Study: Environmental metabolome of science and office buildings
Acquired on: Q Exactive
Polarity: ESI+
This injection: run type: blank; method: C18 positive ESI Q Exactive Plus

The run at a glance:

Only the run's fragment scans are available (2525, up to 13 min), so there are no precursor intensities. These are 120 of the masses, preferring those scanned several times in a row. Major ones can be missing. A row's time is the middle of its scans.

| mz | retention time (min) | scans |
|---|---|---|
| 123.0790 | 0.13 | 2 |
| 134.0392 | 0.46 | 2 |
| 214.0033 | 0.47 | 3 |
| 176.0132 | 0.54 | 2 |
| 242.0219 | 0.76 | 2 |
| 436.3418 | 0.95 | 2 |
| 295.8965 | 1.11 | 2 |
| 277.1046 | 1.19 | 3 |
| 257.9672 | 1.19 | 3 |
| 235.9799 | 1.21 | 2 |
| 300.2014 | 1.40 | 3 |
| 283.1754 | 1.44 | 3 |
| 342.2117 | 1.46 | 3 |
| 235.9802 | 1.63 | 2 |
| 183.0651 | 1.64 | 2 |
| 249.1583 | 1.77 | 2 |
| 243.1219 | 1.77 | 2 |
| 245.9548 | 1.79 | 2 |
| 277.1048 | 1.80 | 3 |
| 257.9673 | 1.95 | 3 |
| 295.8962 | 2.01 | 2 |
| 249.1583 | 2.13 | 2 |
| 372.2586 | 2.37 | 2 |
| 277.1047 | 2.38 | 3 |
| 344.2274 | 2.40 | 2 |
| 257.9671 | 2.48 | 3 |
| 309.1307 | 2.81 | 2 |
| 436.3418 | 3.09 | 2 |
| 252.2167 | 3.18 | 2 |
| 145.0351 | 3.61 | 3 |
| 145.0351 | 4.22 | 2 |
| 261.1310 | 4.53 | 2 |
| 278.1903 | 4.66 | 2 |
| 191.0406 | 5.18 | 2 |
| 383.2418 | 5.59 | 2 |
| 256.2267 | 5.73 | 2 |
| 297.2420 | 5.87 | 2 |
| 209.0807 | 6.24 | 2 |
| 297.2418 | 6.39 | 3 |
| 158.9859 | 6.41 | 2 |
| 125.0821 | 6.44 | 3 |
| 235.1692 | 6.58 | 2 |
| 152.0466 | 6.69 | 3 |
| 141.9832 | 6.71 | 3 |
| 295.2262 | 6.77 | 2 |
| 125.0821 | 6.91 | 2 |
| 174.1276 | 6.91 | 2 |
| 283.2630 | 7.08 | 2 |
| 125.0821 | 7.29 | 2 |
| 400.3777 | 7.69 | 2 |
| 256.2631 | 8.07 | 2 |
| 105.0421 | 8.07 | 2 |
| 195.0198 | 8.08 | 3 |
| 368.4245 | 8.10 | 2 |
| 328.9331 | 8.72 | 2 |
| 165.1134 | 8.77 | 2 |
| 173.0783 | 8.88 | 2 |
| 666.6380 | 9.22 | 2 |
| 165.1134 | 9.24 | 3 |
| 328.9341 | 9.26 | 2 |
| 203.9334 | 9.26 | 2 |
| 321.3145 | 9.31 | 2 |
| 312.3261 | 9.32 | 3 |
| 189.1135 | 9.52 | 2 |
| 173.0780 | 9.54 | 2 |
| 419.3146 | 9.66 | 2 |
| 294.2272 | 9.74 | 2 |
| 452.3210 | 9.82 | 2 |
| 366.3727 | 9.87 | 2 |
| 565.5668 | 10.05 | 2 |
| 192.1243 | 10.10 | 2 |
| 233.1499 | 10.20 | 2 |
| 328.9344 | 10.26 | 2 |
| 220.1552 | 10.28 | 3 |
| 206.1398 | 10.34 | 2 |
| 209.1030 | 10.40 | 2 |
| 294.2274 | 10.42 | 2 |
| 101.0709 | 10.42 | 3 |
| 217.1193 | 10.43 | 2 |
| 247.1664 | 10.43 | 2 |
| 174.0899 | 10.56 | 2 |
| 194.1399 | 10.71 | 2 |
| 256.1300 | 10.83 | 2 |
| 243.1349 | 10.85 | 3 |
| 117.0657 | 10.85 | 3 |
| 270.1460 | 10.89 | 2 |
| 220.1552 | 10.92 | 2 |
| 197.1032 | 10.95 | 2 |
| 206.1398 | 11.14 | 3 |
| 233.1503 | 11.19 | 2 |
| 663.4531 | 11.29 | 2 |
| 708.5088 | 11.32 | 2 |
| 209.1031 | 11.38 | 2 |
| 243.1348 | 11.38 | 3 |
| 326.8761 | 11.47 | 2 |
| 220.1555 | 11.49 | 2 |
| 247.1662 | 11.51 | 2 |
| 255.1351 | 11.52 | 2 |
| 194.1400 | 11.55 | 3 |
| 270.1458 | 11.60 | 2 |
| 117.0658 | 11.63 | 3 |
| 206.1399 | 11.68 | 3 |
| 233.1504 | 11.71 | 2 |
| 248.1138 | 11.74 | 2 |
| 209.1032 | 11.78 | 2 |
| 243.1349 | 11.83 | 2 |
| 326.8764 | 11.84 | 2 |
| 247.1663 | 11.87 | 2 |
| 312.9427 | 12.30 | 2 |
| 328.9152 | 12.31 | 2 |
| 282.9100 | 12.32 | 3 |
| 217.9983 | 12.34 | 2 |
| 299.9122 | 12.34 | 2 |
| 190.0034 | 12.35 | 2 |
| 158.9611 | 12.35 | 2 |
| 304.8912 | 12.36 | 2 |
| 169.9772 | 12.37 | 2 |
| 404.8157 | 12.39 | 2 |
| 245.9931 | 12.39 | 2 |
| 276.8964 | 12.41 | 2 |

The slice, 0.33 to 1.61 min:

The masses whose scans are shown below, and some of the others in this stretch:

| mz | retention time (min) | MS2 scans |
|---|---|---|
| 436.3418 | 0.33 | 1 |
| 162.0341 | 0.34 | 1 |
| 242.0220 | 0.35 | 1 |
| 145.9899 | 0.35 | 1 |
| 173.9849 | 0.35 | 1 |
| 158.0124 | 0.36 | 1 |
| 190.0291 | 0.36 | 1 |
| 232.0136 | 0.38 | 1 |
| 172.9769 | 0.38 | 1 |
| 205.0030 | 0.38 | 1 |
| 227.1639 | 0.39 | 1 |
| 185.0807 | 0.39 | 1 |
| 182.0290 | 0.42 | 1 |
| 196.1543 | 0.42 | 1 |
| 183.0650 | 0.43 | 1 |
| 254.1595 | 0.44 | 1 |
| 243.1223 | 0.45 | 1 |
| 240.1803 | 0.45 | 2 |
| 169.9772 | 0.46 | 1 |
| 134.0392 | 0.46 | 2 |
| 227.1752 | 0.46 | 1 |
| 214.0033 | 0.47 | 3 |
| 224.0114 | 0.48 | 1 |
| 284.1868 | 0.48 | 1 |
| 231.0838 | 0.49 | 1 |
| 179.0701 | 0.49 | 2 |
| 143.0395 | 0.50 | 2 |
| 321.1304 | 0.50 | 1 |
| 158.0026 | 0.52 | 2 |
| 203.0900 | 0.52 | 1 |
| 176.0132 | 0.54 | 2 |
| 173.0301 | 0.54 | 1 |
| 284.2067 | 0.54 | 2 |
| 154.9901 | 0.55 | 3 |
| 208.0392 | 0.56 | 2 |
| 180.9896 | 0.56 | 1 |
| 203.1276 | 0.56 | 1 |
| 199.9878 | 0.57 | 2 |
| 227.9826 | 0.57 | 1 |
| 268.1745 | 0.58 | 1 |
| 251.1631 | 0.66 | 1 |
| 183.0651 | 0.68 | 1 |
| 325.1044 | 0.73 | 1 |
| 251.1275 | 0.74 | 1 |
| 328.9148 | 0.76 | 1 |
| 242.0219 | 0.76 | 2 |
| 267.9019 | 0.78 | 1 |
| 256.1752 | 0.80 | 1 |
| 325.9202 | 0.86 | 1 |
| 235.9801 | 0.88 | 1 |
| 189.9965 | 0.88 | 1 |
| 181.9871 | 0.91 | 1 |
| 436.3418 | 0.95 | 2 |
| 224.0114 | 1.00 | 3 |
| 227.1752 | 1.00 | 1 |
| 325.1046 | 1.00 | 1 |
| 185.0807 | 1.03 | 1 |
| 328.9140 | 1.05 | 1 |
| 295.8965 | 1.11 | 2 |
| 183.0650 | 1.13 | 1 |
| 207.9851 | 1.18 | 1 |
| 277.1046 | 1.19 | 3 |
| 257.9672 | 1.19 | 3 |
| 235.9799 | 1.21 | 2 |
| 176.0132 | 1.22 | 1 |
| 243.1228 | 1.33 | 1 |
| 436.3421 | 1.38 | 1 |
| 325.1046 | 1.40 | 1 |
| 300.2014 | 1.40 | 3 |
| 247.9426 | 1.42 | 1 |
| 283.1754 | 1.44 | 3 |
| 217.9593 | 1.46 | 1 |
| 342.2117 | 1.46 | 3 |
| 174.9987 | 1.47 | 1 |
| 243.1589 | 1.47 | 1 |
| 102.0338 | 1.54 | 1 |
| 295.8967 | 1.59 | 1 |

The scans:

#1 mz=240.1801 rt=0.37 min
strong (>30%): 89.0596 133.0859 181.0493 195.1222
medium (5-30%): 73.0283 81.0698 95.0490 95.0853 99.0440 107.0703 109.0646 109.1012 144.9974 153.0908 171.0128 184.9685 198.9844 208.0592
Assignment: C10H26NO5+; most likely C10H22O5 as [M+NH4]+. No structure assigned. A better scan would help confirm this.
Annotated peaks: 73.0283 C3H5O2+; 81.0698 C6H9+; 89.0596 C4H9O2+; 95.0490 C6H7O+; 95.0853 C7H11+; 99.0440 C5H7O2+; 107.0703 C4H11O3+ (loss of C6H15NO2); 109.0646 C7H9O+; 109.1012 C8H13+; 195.1222 C8H19O5+ (loss of C2H7N)
Possible structures for C10H22O5 [M+NH4]+ (probability): 3,6,9,12-Tetraoxatetradecan-1-ol, CCOCCOCCOCCOCCO 0.15; not listed 0.85

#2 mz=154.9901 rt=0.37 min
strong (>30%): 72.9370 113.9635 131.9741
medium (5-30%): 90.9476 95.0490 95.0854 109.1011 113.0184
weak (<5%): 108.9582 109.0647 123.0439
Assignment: Likely inorganic or metal-containing ion.

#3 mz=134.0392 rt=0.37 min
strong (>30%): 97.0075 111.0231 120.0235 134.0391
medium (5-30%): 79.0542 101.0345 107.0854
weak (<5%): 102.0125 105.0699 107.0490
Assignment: Unknown.

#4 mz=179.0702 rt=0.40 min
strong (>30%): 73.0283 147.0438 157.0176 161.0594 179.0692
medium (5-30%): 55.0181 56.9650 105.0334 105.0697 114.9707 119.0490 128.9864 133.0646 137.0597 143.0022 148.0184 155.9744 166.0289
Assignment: C10H11O3+; most likely C10H10O3 as [M+H]+. No structure assigned.
Annotated peaks: 55.0181 C3H3O+ (loss of C7H8O2); 73.0283 C3H5O2+ (loss of C7H6O); 105.0334 C7H5O+ (loss of C3H6O2); 105.0697 C8H9+ (loss of C2H2O3); 119.0490 C8H7O+ (loss of C2H4O2); 133.0646 C9H9O+ (loss of CH2O2); 137.0597 C8H9O2+ (loss of C2H2O); 147.0438 C9H7O2+ (loss of CH4O); 161.0594 C10H9O2+ (loss of H2O); 179.0692 C10H11O3+ (precursor)
Possible structures for C10H10O3 [M+H]+ (probability): Methyl 4-hydroxycinnamate, COC(=O)C=Cc1ccc(O)cc1 0.15; Coniferyl aldehyde, COc1cc(C=CC=O)ccc1O 0.14; 3-(3-hydroxy-4-methoxyphenyl)prop-2-enal, COc1ccc(C=CC=O)cc1O 0.03; not listed 0.68

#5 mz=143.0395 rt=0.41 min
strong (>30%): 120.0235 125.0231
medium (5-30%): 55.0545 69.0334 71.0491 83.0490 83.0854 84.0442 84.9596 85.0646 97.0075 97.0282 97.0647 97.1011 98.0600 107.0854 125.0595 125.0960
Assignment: Low-mass fragments fit 98.0600 C5H8NO+, 97.0647 C6H9O+, 84.0442 C4H6NO+, 83.0490 C5H7O+, 71.0491 C4H7O+, 69.0334 C4H5O+.

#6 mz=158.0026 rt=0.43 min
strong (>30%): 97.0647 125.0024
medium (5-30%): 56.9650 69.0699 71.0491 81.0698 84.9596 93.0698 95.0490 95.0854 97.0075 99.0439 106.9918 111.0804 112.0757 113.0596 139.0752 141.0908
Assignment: Not annotated.

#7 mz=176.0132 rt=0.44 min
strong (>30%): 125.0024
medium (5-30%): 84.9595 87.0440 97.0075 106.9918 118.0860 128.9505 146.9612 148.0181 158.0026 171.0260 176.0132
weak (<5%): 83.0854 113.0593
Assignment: Neutral losses: H2O to 158.0026.

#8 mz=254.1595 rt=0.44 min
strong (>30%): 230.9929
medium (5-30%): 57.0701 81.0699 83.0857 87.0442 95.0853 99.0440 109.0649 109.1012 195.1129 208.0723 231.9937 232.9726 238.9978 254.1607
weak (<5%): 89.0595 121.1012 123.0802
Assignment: Composition C10H24NO6+; not identified further. A better scan would help confirm this. Some main peaks are unassigned, so the spectrum may be mixed.

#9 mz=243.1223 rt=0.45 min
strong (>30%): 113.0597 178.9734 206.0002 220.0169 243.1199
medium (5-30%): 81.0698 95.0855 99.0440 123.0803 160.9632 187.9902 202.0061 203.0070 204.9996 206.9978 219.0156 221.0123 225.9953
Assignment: Neutral losses: C6H10O5 to 81.0698. Low-mass fragments fit 123.0803 C8H11O+, 113.0597 C6H9O2+, 99.0440 C5H7O2+, 95.0855 C7H11+, 81.0698 C6H9+.

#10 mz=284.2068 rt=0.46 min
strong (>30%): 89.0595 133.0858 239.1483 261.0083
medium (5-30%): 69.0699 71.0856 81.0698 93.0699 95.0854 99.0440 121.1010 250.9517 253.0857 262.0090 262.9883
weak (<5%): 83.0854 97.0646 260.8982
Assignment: Composition C12H30NO6+; not identified further. A better scan would help confirm this.

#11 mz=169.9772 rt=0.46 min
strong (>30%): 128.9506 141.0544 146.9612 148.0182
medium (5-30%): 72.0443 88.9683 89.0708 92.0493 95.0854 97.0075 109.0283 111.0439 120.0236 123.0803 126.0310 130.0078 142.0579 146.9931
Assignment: Reads as iron adduct ion (FeC4H6N2O2+). A better scan would help confirm this.

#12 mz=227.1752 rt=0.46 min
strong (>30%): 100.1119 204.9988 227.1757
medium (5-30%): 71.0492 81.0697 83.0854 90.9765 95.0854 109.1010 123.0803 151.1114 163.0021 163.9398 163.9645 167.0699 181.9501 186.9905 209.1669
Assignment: Best ion formula, uncertain: C12H23N2O2+.

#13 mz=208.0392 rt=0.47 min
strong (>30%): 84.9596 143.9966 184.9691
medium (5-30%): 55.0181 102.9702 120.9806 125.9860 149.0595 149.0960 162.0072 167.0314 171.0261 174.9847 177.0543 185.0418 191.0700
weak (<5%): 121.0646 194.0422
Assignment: Reads as calcium adduct ion (CaC7H10N3O2+). A better scan would help confirm this.

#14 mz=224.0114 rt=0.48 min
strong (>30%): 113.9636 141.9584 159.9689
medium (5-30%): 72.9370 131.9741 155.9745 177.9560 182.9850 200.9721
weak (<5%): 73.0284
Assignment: Likely inorganic or metal-containing ion.

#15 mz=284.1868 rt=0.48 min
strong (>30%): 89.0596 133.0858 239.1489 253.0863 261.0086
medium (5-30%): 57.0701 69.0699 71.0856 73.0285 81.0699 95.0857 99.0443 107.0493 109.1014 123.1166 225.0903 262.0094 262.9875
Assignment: Low-mass fragments fit 133.0858 C6H13O3+, 123.1166 C9H15+, 109.1014 C8H13+, 107.0493 C7H7O+, 99.0443 C5H7O2+, 95.0857 C7H11+, 89.0596 C4H9O2+, 81.0699 C6H9+, 73.0285 C3H5O2+, 71.0856 C5H11+, 69.0699 C5H9+, 57.0701 C4H9+.

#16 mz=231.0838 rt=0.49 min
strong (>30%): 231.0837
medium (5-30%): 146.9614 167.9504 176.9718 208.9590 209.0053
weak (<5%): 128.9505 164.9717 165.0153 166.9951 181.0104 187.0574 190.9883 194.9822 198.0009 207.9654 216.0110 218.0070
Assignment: Best ion formula, uncertain: C8H16NaO6+. A better scan would help confirm this.

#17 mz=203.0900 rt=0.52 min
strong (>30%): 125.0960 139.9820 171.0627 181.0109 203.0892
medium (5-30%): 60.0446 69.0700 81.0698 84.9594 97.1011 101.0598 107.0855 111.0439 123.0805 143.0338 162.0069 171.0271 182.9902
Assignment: Neutral losses: CH4O to 171.0627. Low-mass fragments fit 143.0338 C6H7O4+, 125.0960 C8H13O+, 123.0805 C8H11O+, 111.0439 C6H7O2+, 101.0598 C5H9O2+, 97.1011 C7H13+, 81.0698 C6H9+, 69.0700 C5H9+, 60.0446 C2H6NO+.

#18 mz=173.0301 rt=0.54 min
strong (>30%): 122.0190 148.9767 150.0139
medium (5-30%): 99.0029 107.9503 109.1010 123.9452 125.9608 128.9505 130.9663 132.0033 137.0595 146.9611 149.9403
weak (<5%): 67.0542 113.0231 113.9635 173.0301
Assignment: Likely inorganic or metal-containing ion. A better scan would help confirm this.

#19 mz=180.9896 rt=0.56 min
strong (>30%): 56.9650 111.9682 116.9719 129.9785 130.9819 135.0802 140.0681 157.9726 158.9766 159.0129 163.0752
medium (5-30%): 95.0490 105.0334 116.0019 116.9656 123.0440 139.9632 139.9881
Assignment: No annotation.

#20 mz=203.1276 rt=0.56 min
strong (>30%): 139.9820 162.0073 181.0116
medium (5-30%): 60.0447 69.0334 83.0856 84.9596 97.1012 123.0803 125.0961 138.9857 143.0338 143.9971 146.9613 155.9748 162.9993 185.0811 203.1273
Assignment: C10H19O4+; most likely C10H18O4 as [M+H]+. No structure assigned. Some main peaks are unassigned, so the spectrum may be mixed.

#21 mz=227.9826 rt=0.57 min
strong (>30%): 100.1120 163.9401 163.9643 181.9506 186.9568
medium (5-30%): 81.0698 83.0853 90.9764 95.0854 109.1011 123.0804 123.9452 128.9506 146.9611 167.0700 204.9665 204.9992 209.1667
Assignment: Reads as iron adduct ion (FeC6H8N2O4+).

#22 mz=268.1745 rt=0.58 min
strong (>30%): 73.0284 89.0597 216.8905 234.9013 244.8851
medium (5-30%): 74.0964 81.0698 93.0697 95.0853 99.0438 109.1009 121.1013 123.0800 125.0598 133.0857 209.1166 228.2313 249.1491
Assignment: Best ion formula, uncertain: C11H26NO6+. A better scan would help confirm this.
Annotated peaks: 73.0284 C3H5O2+; 81.0698 C6H9+; 89.0597 C4H9O2+ (loss of C7H17NO4); 93.0697 C7H9+; 95.0853 C7H11+; 99.0438 C5H7O2+; 109.1009 C8H13+; 121.1013 C9H13+; 123.0800 C8H11O+; 125.0598 C7H9O2+; 133.0857 C6H13O3+ (loss of C5H13NO3)

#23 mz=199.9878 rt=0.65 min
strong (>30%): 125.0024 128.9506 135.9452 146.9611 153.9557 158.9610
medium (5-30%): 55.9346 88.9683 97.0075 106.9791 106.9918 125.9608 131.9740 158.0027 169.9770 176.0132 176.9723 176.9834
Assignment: Reads as iron adduct ion (FeC5H8N2O3+).

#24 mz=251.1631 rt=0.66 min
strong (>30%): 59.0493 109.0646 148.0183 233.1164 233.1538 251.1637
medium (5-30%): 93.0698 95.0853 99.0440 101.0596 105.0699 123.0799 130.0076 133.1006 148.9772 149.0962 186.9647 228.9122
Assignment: C15H23O3+; most likely C15H22O3 as [M+H]+. No structure assigned. A better scan would help confirm this.
Annotated peaks: 59.0493 C3H7O+ (loss of C12H16O2); 93.0698 C7H9+ (loss of C8H14O3); 95.0853 C7H11+ (loss of C8H12O3); 99.0440 C5H7O2+ (loss of C10H16O); 101.0596 C5H9O2+ (loss of C10H14O); 105.0699 C8H9+ (loss of C7H14O3); 109.0646 C7H9O+ (loss of C8H14O2); 123.0799 C8H11O+ (loss of C7H12O2); 133.1006 C10H13+ (loss of C5H10O3); 149.0962 C10H13O+ (loss of C5H10O2); 233.1538 C15H21O2+ (loss of H2O); 251.1637 C15H23O3+ (precursor)

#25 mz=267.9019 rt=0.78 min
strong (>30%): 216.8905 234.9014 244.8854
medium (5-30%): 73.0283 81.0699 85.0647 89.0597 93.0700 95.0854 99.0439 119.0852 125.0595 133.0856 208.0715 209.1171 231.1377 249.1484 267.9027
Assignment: Unassigned.

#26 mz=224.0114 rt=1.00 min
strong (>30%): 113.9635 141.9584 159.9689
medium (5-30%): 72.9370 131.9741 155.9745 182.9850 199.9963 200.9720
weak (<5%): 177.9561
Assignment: Likely inorganic or metal-containing ion.

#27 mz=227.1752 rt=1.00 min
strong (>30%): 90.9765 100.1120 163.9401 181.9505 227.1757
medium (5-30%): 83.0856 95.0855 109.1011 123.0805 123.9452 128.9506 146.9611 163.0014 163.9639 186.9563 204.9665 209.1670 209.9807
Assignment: Best ion formula, uncertain: C12H23N2O2+. Some main peaks are unassigned, so the spectrum may be mixed.

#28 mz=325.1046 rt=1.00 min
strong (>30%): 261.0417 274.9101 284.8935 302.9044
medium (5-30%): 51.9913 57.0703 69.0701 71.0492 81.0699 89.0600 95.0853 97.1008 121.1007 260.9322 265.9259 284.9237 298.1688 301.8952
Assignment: Best ion formula, uncertain: C14H22KO6+. Another ion of the same compound would help confirm this. Some main peaks are unassigned, so the spectrum may be mixed.

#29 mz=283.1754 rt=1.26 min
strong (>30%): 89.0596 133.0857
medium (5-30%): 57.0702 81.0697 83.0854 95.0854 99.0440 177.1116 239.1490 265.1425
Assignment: [M+H]+ of C12H26O7; probably Hexaethylene glycol, OCCOCCOCCOCCOCCOCCO or a near isomer.
Annotated peaks: 57.0702 C4H9+; 81.0697 C6H9+; 83.0854 C6H11+; 89.0596 C4H9O2+ (loss of C8H18O5); 95.0854 C7H11+; 99.0440 C5H7O2+; 133.0857 C6H13O3+ (loss of C6H14O4); 177.1116 C8H17O4+ (loss of C4H10O3); 239.1490 C10H23O6+ (loss of C2H4O)
Possible structures for C12H26O7 [M+H]+ (probability): Hexaethylene glycol, OCCOCCOCCOCCOCCOCCO 0.42; not listed 0.58

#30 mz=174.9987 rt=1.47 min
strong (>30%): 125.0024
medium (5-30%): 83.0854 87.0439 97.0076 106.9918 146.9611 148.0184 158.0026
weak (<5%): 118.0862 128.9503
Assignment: No annotation.

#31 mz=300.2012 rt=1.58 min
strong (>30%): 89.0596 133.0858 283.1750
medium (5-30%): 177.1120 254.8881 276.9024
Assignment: This mass peaks at the same time as that of scan 29, and the two masses fit one molecule, C12H26O7, as [M+H]+ there and [M+NH4]+ here. C12H26O7, seen as [M+NH4]+; assigned to Hexaethylene glycol, OCCOCCOCCOCCOCCOCCO.
Annotated peaks: 89.0596 C4H9O2+ from *CCOCCO; 133.0858 C6H13O3+ from *CCOCCOCCO; 283.1750 C12H27O7+ (loss of NH3)
Possible structures for C12H26O7 [M+NH4]+ (probability): Hexaethylene glycol, OCCOCCOCCOCCOCCOCCO 0.93; not listed 0.07

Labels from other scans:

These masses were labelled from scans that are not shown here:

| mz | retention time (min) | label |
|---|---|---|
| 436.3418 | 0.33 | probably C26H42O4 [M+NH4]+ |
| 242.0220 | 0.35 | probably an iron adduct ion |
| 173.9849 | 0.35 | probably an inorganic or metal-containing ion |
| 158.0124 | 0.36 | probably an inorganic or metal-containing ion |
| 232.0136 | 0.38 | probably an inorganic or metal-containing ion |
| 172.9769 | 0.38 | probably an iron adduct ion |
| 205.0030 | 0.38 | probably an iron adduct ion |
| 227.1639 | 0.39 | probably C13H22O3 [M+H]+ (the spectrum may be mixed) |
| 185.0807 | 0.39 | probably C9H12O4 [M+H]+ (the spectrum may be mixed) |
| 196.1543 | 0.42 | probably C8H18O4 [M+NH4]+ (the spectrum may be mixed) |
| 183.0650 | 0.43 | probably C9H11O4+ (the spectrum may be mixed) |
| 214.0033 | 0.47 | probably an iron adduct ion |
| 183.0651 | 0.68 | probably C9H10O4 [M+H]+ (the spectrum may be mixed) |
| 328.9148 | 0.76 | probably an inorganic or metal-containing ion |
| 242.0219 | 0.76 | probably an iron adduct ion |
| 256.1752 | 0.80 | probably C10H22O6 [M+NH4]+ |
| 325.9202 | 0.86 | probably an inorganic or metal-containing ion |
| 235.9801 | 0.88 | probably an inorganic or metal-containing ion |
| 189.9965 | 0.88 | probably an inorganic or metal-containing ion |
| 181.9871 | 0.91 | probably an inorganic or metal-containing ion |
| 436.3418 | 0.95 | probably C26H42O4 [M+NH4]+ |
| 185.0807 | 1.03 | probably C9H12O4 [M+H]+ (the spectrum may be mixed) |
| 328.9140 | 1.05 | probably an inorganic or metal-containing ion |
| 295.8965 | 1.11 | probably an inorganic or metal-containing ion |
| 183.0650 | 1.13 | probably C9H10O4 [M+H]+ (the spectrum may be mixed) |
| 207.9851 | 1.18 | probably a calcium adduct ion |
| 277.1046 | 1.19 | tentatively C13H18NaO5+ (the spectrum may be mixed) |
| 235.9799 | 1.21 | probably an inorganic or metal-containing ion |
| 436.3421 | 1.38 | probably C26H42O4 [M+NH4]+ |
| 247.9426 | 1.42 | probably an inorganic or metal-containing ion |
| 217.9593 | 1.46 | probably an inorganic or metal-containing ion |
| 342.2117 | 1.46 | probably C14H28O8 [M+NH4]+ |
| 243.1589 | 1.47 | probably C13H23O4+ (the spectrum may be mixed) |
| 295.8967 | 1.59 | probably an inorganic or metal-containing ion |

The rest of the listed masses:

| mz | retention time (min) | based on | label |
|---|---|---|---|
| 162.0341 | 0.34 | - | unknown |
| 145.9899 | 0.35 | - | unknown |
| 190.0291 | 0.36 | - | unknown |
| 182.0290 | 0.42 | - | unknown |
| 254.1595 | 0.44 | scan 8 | probably C10H24NO6+ (the spectrum may be mixed) |
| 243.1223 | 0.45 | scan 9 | unknown |
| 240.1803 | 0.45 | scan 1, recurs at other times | probably C10H22O5 [M+NH4]+ (perhaps background, or a peak's tail) |
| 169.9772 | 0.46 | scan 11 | probably an iron adduct ion |
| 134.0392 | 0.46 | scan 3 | unknown |
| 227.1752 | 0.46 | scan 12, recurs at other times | tentatively C12H23N2O2+ (perhaps background, or a peak's tail) |
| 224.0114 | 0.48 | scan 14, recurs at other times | probably an inorganic or metal-containing ion (perhaps background, or a peak's tail) |
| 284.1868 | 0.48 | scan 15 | unknown |
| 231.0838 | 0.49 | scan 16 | tentatively C8H16NaO6+ |
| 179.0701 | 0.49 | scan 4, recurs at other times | probably C10H10O3 [M+H]+ (perhaps background, or a peak's tail) |
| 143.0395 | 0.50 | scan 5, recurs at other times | unknown (perhaps background, or a peak's tail) |
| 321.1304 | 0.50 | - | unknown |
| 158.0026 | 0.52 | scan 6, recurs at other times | unknown (perhaps background, or a peak's tail) |
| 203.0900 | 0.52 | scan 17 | unknown |
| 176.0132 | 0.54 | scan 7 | unknown |
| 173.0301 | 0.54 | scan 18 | probably an inorganic or metal-containing ion |
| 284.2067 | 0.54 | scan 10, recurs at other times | probably C12H30NO6+ (perhaps background, or a peak's tail) |
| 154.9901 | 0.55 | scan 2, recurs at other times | probably an inorganic or metal-containing ion (perhaps background, or a peak's tail) |
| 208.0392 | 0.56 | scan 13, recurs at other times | probably a calcium adduct ion (perhaps background, or a peak's tail) |
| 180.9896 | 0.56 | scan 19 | unknown |
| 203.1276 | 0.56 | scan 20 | probably C10H18O4 [M+H]+ (the spectrum may be mixed) |
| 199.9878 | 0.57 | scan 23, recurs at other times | probably an iron adduct ion (perhaps background, or a peak's tail) |
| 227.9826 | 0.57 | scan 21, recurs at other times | probably an iron adduct ion (perhaps background, or a peak's tail) |
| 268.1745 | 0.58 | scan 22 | tentatively C11H26NO6+ |
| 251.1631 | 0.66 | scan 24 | probably C15H22O3 [M+H]+ |
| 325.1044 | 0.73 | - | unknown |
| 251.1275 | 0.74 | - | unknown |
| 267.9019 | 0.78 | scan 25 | unknown |
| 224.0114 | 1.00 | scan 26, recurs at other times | probably an inorganic or metal-containing ion (perhaps background, or a peak's tail) |
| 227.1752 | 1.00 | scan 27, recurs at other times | tentatively C12H23N2O2+ (the spectrum may be mixed) (perhaps background, or a peak's tail) |
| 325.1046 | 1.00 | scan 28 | tentatively C14H22KO6+ (the spectrum may be mixed) |
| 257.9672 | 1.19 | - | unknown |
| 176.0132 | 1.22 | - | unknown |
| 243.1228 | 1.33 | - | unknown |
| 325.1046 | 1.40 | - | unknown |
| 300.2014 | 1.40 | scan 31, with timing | probably [M+NH4]+ of the molecule that gives 283.1754 (likely Hexaethylene glycol or an isomer), usually a lab contaminant |
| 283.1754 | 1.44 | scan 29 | likely Hexaethylene glycol or an isomer, C12H26O7 [M+H]+, usually a lab contaminant |
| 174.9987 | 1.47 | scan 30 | unknown |
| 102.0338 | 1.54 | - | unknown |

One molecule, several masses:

- At 1.44 min, 2 masses probably come from one molecule, likely Hexaethylene glycol or an isomer (C12H26O7), usually a lab contaminant: 283.1754 [M+H]+ and 300.2014 [M+NH4]+.